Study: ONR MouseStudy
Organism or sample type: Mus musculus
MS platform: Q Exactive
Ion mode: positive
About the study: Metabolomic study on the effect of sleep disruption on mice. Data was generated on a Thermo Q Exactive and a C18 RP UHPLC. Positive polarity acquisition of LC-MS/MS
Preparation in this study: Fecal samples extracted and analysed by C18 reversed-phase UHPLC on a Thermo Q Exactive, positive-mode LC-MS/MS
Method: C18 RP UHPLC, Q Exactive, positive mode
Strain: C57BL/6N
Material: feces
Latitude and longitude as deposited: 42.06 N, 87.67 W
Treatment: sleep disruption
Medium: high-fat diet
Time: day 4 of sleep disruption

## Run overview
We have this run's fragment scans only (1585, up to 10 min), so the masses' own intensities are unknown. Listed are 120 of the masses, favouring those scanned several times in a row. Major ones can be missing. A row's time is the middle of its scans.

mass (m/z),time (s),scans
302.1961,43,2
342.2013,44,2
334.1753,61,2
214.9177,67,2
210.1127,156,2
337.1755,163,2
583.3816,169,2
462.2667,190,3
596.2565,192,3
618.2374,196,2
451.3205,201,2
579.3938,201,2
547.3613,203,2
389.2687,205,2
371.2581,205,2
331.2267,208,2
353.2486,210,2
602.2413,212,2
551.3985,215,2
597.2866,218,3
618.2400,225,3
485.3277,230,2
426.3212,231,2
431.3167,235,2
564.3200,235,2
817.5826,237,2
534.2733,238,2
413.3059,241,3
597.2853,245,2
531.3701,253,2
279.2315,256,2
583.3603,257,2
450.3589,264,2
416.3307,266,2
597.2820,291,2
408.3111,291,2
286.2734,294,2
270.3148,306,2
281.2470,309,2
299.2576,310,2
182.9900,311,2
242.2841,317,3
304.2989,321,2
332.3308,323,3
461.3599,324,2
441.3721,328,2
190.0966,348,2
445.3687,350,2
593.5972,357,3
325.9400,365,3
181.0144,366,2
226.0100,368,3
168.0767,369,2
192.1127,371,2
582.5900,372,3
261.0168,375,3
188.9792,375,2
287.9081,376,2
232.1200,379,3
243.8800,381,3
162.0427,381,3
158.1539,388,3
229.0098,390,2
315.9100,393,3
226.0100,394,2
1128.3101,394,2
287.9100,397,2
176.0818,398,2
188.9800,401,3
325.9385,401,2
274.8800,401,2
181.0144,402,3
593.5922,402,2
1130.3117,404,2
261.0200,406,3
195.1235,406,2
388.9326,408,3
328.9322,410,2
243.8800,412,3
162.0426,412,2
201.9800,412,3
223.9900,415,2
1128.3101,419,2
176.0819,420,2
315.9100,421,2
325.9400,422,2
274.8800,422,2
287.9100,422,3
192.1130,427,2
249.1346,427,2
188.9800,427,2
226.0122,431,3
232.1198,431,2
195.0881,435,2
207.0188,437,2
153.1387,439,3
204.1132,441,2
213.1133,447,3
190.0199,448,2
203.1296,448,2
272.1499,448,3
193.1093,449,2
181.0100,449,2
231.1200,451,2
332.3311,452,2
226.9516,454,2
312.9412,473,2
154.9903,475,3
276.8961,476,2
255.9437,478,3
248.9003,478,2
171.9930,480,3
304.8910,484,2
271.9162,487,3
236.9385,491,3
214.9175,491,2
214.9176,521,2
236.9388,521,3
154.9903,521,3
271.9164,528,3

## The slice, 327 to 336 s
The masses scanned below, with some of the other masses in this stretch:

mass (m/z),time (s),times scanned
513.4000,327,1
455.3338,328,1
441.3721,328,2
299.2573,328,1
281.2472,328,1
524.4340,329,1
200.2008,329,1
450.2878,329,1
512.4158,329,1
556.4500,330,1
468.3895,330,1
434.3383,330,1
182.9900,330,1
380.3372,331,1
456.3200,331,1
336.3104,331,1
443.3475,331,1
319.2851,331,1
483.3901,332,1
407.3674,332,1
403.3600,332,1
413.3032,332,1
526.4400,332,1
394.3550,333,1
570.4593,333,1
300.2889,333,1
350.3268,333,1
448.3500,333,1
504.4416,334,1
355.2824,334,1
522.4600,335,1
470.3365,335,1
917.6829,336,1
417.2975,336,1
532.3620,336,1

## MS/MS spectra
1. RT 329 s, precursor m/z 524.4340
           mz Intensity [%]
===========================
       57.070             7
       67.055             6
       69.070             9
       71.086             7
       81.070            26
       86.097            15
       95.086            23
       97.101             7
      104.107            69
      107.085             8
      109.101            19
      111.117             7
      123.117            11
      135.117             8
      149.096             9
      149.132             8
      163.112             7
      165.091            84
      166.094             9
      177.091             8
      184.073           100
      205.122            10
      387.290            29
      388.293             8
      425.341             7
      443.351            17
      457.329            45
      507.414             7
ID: Low-mass fragments fit 149.132 C11H17+, 135.117 C10H15+, 123.117 C9H15+, 111.117 C8H15+, 109.101 C8H13+, 107.085 C8H11+, 104.107 C5H14NO+, 97.101 C7H13+, 95.086 C7H11+, 86.097 C5H12N+, 81.070 C6H9+, 71.086 C5H11+, 69.070 C5H9+, 67.055 C5H7+, 57.070 C4H9+.

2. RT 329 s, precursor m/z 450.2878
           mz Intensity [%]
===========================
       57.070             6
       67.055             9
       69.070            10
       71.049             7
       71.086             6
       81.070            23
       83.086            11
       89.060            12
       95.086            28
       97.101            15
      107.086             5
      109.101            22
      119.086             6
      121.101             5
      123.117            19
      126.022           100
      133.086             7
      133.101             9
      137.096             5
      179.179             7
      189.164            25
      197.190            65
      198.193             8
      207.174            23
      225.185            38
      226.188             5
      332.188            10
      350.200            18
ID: Low-mass fragments fit 133.101 C10H13+, 123.117 C9H15+, 121.101 C9H13+, 119.086 C9H11+, 109.101 C8H13+, 107.086 C8H11+, 97.101 C7H13+, 95.086 C7H11+, 89.060 C4H9O2+, 83.086 C6H11+, 81.070 C6H9+, 71.086 C5H11+, 69.070 C5H9+, 67.055 C5H7+, 57.070 C4H9+. Ranked ion formulas (unconfirmed): C22H44NO6S+ 0.45.

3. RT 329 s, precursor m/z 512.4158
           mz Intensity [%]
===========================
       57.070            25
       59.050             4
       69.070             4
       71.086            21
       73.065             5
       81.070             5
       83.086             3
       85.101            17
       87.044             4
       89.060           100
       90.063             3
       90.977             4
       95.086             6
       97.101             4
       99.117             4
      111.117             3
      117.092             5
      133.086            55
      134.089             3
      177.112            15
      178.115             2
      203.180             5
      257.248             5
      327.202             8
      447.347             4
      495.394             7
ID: Tentatively Dodecylheptaglycol, CCCCCCCCCCCCOCCOCCOCCOCCOCCOCCOCCO or a related isomer (C26H54O8, [M+NH4]+).
Peaks:
57.070 = C4H9+
59.050 = C3H7O+
71.086 = C5H11+
73.065 = C4H9O+
81.070 = C6H9+
85.101 = C6H13+
89.060 = C4H9O2+
95.086 = C7H11+
117.092 = C6H13O2+
133.086 = C6H13O3+
177.112 = C8H17O4+
203.180 = C15H23+
257.248 = C16H33O2+
327.202 = C14H31O8+

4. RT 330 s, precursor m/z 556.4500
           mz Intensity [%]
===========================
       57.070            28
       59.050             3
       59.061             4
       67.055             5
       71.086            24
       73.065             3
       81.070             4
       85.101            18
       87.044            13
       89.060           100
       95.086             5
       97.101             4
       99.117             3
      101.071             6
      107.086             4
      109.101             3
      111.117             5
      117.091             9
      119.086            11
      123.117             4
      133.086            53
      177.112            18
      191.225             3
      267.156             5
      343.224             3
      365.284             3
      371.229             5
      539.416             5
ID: Low-mass fragments fit 119.086 C9H11+, 101.071 C4H9N2O+, 95.086 C7H11+, 89.060 C4H9O2+, 87.044 C4H7O2+, 85.101 C6H13+, 71.086 C5H11+, 57.070 C4H9+.

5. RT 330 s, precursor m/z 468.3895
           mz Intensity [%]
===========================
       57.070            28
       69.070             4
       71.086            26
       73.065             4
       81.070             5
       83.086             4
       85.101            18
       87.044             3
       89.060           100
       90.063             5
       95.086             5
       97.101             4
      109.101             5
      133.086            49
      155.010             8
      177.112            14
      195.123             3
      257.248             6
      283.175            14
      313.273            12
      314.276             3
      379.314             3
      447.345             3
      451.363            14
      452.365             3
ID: Tentatively Hexaethylene glycol monododecyl ether, CCCCCCCCCCCCOCCOCCOCCOCCOCCOCCO or a related isomer (C24H50O7, [M+NH4]+).
Peaks:
57.070 = C4H9+
71.086 = C5H11+
81.070 = C6H9+
83.086 = C6H11+
85.101 = C6H13+
95.086 = C7H11+
109.101 = C8H13+
257.248 = C16H33O2+
283.175 = C12H27O7+
451.363 = C24H51O7+ (loss of NH3)

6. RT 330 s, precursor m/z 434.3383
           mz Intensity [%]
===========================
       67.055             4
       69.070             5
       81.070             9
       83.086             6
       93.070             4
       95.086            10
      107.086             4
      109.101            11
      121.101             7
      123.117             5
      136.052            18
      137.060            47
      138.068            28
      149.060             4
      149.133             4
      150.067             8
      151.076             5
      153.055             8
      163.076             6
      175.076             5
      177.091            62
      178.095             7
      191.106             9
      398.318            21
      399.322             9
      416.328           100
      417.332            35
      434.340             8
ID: C25H44N3O3+ fits the precursor's mass; [M+H]+ of C25H43N3O3. Structure not assigned.
Peaks:
69.070 = C5H9+
81.070 = C6H9+
83.086 = C6H11+
95.086 = C7H11+
109.101 = C8H13+
121.101 = C9H13+
123.117 = C9H15+
136.052 = C8H8O2+•
137.060 = C8H9O2+
138.068 = C8H10O2+•
149.133 = C11H17+
151.076 = C9H11O2+
153.055 = C8H9O3+
163.076 = C10H11O2+
175.076 = C11H11O2+
177.091 = C11H13O2+
191.106 = C12H15O2+
398.318 = C25H40N3O+ (loss of 2 H2O)
416.328 = C25H42N3O2+ (loss of H2O)
434.340 = C25H44N3O3+ (precursor)

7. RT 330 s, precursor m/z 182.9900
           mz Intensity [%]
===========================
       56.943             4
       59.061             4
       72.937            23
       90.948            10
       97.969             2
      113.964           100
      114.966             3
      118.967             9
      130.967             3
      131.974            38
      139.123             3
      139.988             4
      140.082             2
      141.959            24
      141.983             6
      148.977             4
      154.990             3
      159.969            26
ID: Reads as inorganic or metal-containing ion.

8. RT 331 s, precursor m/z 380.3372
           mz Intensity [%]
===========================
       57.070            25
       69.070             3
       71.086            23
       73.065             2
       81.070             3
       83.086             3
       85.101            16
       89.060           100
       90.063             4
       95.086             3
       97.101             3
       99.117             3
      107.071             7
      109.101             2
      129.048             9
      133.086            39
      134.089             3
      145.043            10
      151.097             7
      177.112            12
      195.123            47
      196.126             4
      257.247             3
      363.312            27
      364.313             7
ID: Likely 3,6,9,12-Tetraoxatetracosan-1-ol, CCCCCCCCCCCCOCCOCCOCCOCCO or a close isomer (C20H42O5, [M+NH4]+).
Peaks:
57.070 = C4H9+
71.086 = C5H11+
85.101 = C6H13+
107.071 = C4H11O3+
151.097 = C6H15O4+
195.123 = C8H19O5+
363.312 = C20H43O5+ (loss of NH3)

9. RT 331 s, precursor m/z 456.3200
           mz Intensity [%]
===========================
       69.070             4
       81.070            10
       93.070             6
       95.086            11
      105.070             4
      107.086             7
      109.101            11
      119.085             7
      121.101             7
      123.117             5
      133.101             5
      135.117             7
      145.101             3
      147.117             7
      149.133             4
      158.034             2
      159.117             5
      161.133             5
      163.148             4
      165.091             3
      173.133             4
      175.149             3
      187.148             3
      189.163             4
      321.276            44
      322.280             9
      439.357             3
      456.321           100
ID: Appears at about the same time as scan 6, and the two masses fit one molecule, C25H43N3O3, as [M+H]+ there and [M+Na]+ here. Going by this scan only: Low-mass fragments fit 173.133 C13H17+, 163.148 C12H19+, 161.133 C12H17+, 159.117 C12H15+, 149.133 C11H17+, 147.117 C11H15+, 145.101 C11H13+, 135.117 C10H15+, 133.101 C10H13+, 123.117 C9H15+, 121.101 C9H13+, 119.085 C9H11+, 109.101 C8H13+, 107.086 C8H11+, 105.070 C8H9+, 95.086 C7H11+, 93.070 C7H9+, 81.070 C6H9+, 69.070 C5H9+.

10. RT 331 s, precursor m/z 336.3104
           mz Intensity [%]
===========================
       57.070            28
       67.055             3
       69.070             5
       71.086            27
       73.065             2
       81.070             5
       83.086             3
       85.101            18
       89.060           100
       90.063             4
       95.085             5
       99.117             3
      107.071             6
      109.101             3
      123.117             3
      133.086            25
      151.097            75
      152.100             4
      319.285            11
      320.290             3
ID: Likely Triethylene Glycol Monododecyl Ether, CCCCCCCCCCCCOCCOCCOCCO or a close isomer (C18H38O4, [M+NH4]+).
Peaks:
57.070 = C4H9+
69.070 = C5H9+
71.086 = C5H11+
81.070 = C6H9+
85.101 = C6H13+
95.085 = C7H11+
107.071 = C4H11O3+
151.097 = C6H15O4+
319.285 = C18H39O4+ (loss of NH3)

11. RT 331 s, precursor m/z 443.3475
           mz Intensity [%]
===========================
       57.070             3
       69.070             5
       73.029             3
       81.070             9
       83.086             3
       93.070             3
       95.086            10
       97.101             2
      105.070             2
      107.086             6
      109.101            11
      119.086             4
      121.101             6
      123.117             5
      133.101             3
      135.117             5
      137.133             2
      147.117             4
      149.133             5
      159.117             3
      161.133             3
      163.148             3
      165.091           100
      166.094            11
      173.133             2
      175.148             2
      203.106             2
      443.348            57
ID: Ranked ion formulas (unconfirmed): C24H47N2O5+ 0.65. Assuming C24H47N2O5+: fragments: 165.091 C10H13O2+, 149.133 C11H17+, 147.117 C11H15+, 135.117 C10H15+, 123.117 C9H15+, 121.101 C9H13+, 109.101 C8H13+, 107.086 C8H11+, 95.086 C7H11+, 81.070 C6H9+, 69.070 C5H9+. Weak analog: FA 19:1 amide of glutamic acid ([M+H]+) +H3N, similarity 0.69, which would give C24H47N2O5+.

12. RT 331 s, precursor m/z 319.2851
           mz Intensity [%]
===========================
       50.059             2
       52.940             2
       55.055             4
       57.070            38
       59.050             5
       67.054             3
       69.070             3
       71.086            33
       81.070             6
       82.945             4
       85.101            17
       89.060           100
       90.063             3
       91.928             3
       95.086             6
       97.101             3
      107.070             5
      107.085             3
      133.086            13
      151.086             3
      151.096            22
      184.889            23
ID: Appears at about the same time as scan 10, and the two masses fit one molecule, C18H38O4, as [M+NH4]+ there and [M+H]+ here. Level 2: Triethylene Glycol Monododecyl Ether | C18H38O4 | [M+H]+ | CCCCCCCCCCCCOCCOCCOCCO Chain isomers are possible.
Peaks:
57.070 = C4H9+
71.086 = C5H11+
85.101 = C6H13+
97.101 = C7H13+
107.070 = C4H11O3+
151.096 = C6H15O4+

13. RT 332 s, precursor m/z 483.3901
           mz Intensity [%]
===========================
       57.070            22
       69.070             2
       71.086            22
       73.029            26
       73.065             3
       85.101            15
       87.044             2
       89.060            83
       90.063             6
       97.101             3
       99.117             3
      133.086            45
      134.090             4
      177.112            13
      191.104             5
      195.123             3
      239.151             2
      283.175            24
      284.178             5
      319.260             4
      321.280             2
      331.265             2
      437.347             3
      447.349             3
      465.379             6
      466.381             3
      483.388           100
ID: Low-mass fragments fit 89.060 C4H9O2+, 85.101 C6H13+, 73.029 C3H5O2+, 71.086 C5H11+, 57.070 C4H9+.

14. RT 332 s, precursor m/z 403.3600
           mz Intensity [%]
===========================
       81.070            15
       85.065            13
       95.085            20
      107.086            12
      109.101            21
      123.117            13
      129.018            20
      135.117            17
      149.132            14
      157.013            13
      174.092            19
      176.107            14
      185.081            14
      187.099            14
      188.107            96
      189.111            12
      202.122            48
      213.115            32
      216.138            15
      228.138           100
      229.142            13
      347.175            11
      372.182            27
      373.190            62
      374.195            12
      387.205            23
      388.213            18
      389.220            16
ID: Low-mass fragments fit 149.132 C11H17+, 135.117 C10H15+, 123.117 C9H15+, 109.101 C8H13+, 107.086 C8H11+, 95.085 C7H11+, 81.070 C6H9+.

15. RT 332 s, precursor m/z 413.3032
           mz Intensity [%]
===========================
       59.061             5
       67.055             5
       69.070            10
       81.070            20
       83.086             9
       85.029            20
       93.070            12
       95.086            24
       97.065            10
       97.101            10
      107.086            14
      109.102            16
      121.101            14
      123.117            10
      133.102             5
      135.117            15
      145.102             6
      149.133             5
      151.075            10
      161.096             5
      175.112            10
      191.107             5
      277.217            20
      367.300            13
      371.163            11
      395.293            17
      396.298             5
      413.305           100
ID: Tentative composition C27H41O3+. This scan alone may not settle the call.
Peaks:
67.055 = C5H7+
69.070 = C5H9+
81.070 = C6H9+
83.086 = C6H11+
85.029 = C4H5O2+
93.070 = C7H9+
95.086 = C7H11+
97.065 = C6H9O+
97.101 = C7H13+
107.086 = C8H11+
109.102 = C8H13+
121.101 = C9H13+
123.117 = C9H15+
133.102 = C10H13+
135.117 = C10H15+
145.102 = C11H13+
149.133 = C11H17+
151.075 = C9H11O2+
161.096 = C11H13O+
175.112 = C12H15O+
191.107 = C12H15O2+
277.217 = C18H29O2+
367.300 = C26H39O+ (loss of CH2O2)
395.293 = C27H39O2+ (loss of H2O)
413.305 = C27H41O3+ (precursor)

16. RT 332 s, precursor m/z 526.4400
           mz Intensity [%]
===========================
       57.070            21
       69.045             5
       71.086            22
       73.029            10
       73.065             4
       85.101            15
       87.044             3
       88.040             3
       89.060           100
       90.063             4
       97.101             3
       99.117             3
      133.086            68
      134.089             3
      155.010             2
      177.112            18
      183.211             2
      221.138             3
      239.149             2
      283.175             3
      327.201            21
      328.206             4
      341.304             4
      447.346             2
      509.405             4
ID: Low-mass fragments fit 89.060 C4H9O2+, 85.101 C6H13+, 73.029 C3H5O2+, 71.086 C5H11+, 69.045 C3H5N2+, 57.070 C4H9+.

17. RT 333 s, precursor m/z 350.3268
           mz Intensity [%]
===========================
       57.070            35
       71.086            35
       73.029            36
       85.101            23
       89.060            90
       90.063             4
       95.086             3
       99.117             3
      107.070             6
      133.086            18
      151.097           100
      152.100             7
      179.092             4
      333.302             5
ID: Tentatively 2-[2-(2-tridecoxyethoxy)ethoxy]ethanol, CCCCCCCCCCCCCOCCOCCOCCO or a related isomer (C19H40O4, [M+NH4]+). Class: Organooxygen compounds.
Peaks:
57.070 = C4H9+
71.086 = C5H11+
73.029 = C3H5O2+
85.101 = C6H13+
107.070 = C4H11O3+
151.097 = C6H15O4+
333.302 = C19H41O4+ (loss of NH3)

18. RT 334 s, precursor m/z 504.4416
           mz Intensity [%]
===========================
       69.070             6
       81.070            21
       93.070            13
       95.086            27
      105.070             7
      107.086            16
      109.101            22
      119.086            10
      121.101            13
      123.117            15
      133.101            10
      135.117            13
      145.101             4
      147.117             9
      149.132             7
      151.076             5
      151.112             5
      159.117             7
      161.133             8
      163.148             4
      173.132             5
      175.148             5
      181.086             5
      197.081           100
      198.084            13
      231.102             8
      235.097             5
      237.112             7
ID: C32H58NO3+; most likely C32H54O3 as [M+NH4]+. No structure assigned. This scan alone may not settle the call.
Peaks:
69.070 = C5H9+
81.070 = C6H9+
93.070 = C7H9+
95.086 = C7H11+
105.070 = C8H9+
107.086 = C8H11+
109.101 = C8H13+
119.086 = C9H11+
121.101 = C9H13+
123.117 = C9H15+
133.101 = C10H13+
135.117 = C10H15+
145.101 = C11H13+
147.117 = C11H15+
149.132 = C11H17+
151.076 = C9H11O2+
151.112 = C10H15O+
159.117 = C12H15+
161.133 = C12H17+
163.148 = C12H19+
173.132 = C13H17+
175.148 = C13H19+
181.086 = C10H13O3+

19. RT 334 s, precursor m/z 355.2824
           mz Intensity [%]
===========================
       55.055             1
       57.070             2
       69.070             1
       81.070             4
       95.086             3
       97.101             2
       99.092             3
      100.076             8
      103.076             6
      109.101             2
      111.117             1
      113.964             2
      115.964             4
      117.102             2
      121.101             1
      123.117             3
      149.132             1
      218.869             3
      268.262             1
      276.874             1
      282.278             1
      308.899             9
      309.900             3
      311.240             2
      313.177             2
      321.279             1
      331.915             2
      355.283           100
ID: Appears at about the same time as scan 17, and the two masses fit one molecule, C19H40O4, as [M+NH4]+ there and [M+Na]+ here. Going by this scan only: Tentative composition C21H39O4+. This scan alone may not settle the call.

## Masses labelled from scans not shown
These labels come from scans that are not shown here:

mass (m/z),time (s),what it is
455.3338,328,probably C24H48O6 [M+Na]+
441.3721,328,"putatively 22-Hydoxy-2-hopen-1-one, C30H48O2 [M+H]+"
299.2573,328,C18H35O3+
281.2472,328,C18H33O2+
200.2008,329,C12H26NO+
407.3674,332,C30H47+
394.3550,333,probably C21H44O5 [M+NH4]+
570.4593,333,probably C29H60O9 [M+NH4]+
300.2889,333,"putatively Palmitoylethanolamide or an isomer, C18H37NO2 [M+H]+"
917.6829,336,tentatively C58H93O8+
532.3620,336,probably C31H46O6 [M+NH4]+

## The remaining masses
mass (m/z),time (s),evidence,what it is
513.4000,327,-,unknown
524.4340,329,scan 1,unknown
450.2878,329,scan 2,unknown
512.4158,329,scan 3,"tentatively Dodecylheptaglycol or an isomer, C26H54O8 [M+NH4]+, usually a lab contaminant"
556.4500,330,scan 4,unknown
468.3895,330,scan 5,"tentatively Hexaethylene glycol monododecyl ether or an isomer, C24H50O7 [M+NH4]+, usually a lab contaminant"
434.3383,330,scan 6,probably C25H43N3O3 [M+H]+
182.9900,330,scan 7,probably an inorganic or metal-containing ion
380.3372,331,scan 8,"likely 3,6,9,12-Tetraoxatetracosan-1-ol or an isomer, C20H42O5 [M+NH4]+, usually a lab contaminant"
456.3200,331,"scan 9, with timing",probably [M+Na]+ of the molecule that gives 434.3383 (C25H43N3O3)
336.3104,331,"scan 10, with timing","probably [M+NH4]+ of the molecule that gives 319.2851 (putatively Triethylene Glycol Monododecyl Ether or an isomer), usually a lab contaminant"
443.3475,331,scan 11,unknown
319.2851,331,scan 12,"putatively Triethylene Glycol Monododecyl Ether or an isomer, C18H38O4 [M+H]+, usually a lab contaminant"
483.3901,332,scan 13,unknown
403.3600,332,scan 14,unknown
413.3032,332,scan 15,tentatively C27H41O3+
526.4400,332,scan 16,unknown
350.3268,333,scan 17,"tentatively 2-[2-(2-tridecoxyethoxy)ethoxy]ethanol or an isomer, C19H40O4 [M+NH4]+, usually a lab contaminant"
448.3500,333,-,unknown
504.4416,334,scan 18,probably C32H54O3 [M+NH4]+
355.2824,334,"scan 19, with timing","tentatively C21H39O4+, though it may just be [M+Na]+ of the molecule that gives 350.3268 (tentatively 2-[2-(2-tridecoxyethoxy)ethoxy]ethanol or an isomer), usually a lab contaminant"
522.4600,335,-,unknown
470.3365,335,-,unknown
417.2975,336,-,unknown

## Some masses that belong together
- At 330 s, 2 masses probably come from one molecule, C25H43N3O3: 434.3383 [M+H]+ and 456.3200 [M+Na]+.
- At 331 s, 2 masses probably come from one molecule, putatively Triethylene Glycol Monododecyl Ether or an isomer (C18H38O4), usually a lab contaminant: 319.2851 [M+H]+ and 336.3104 [M+NH4]+.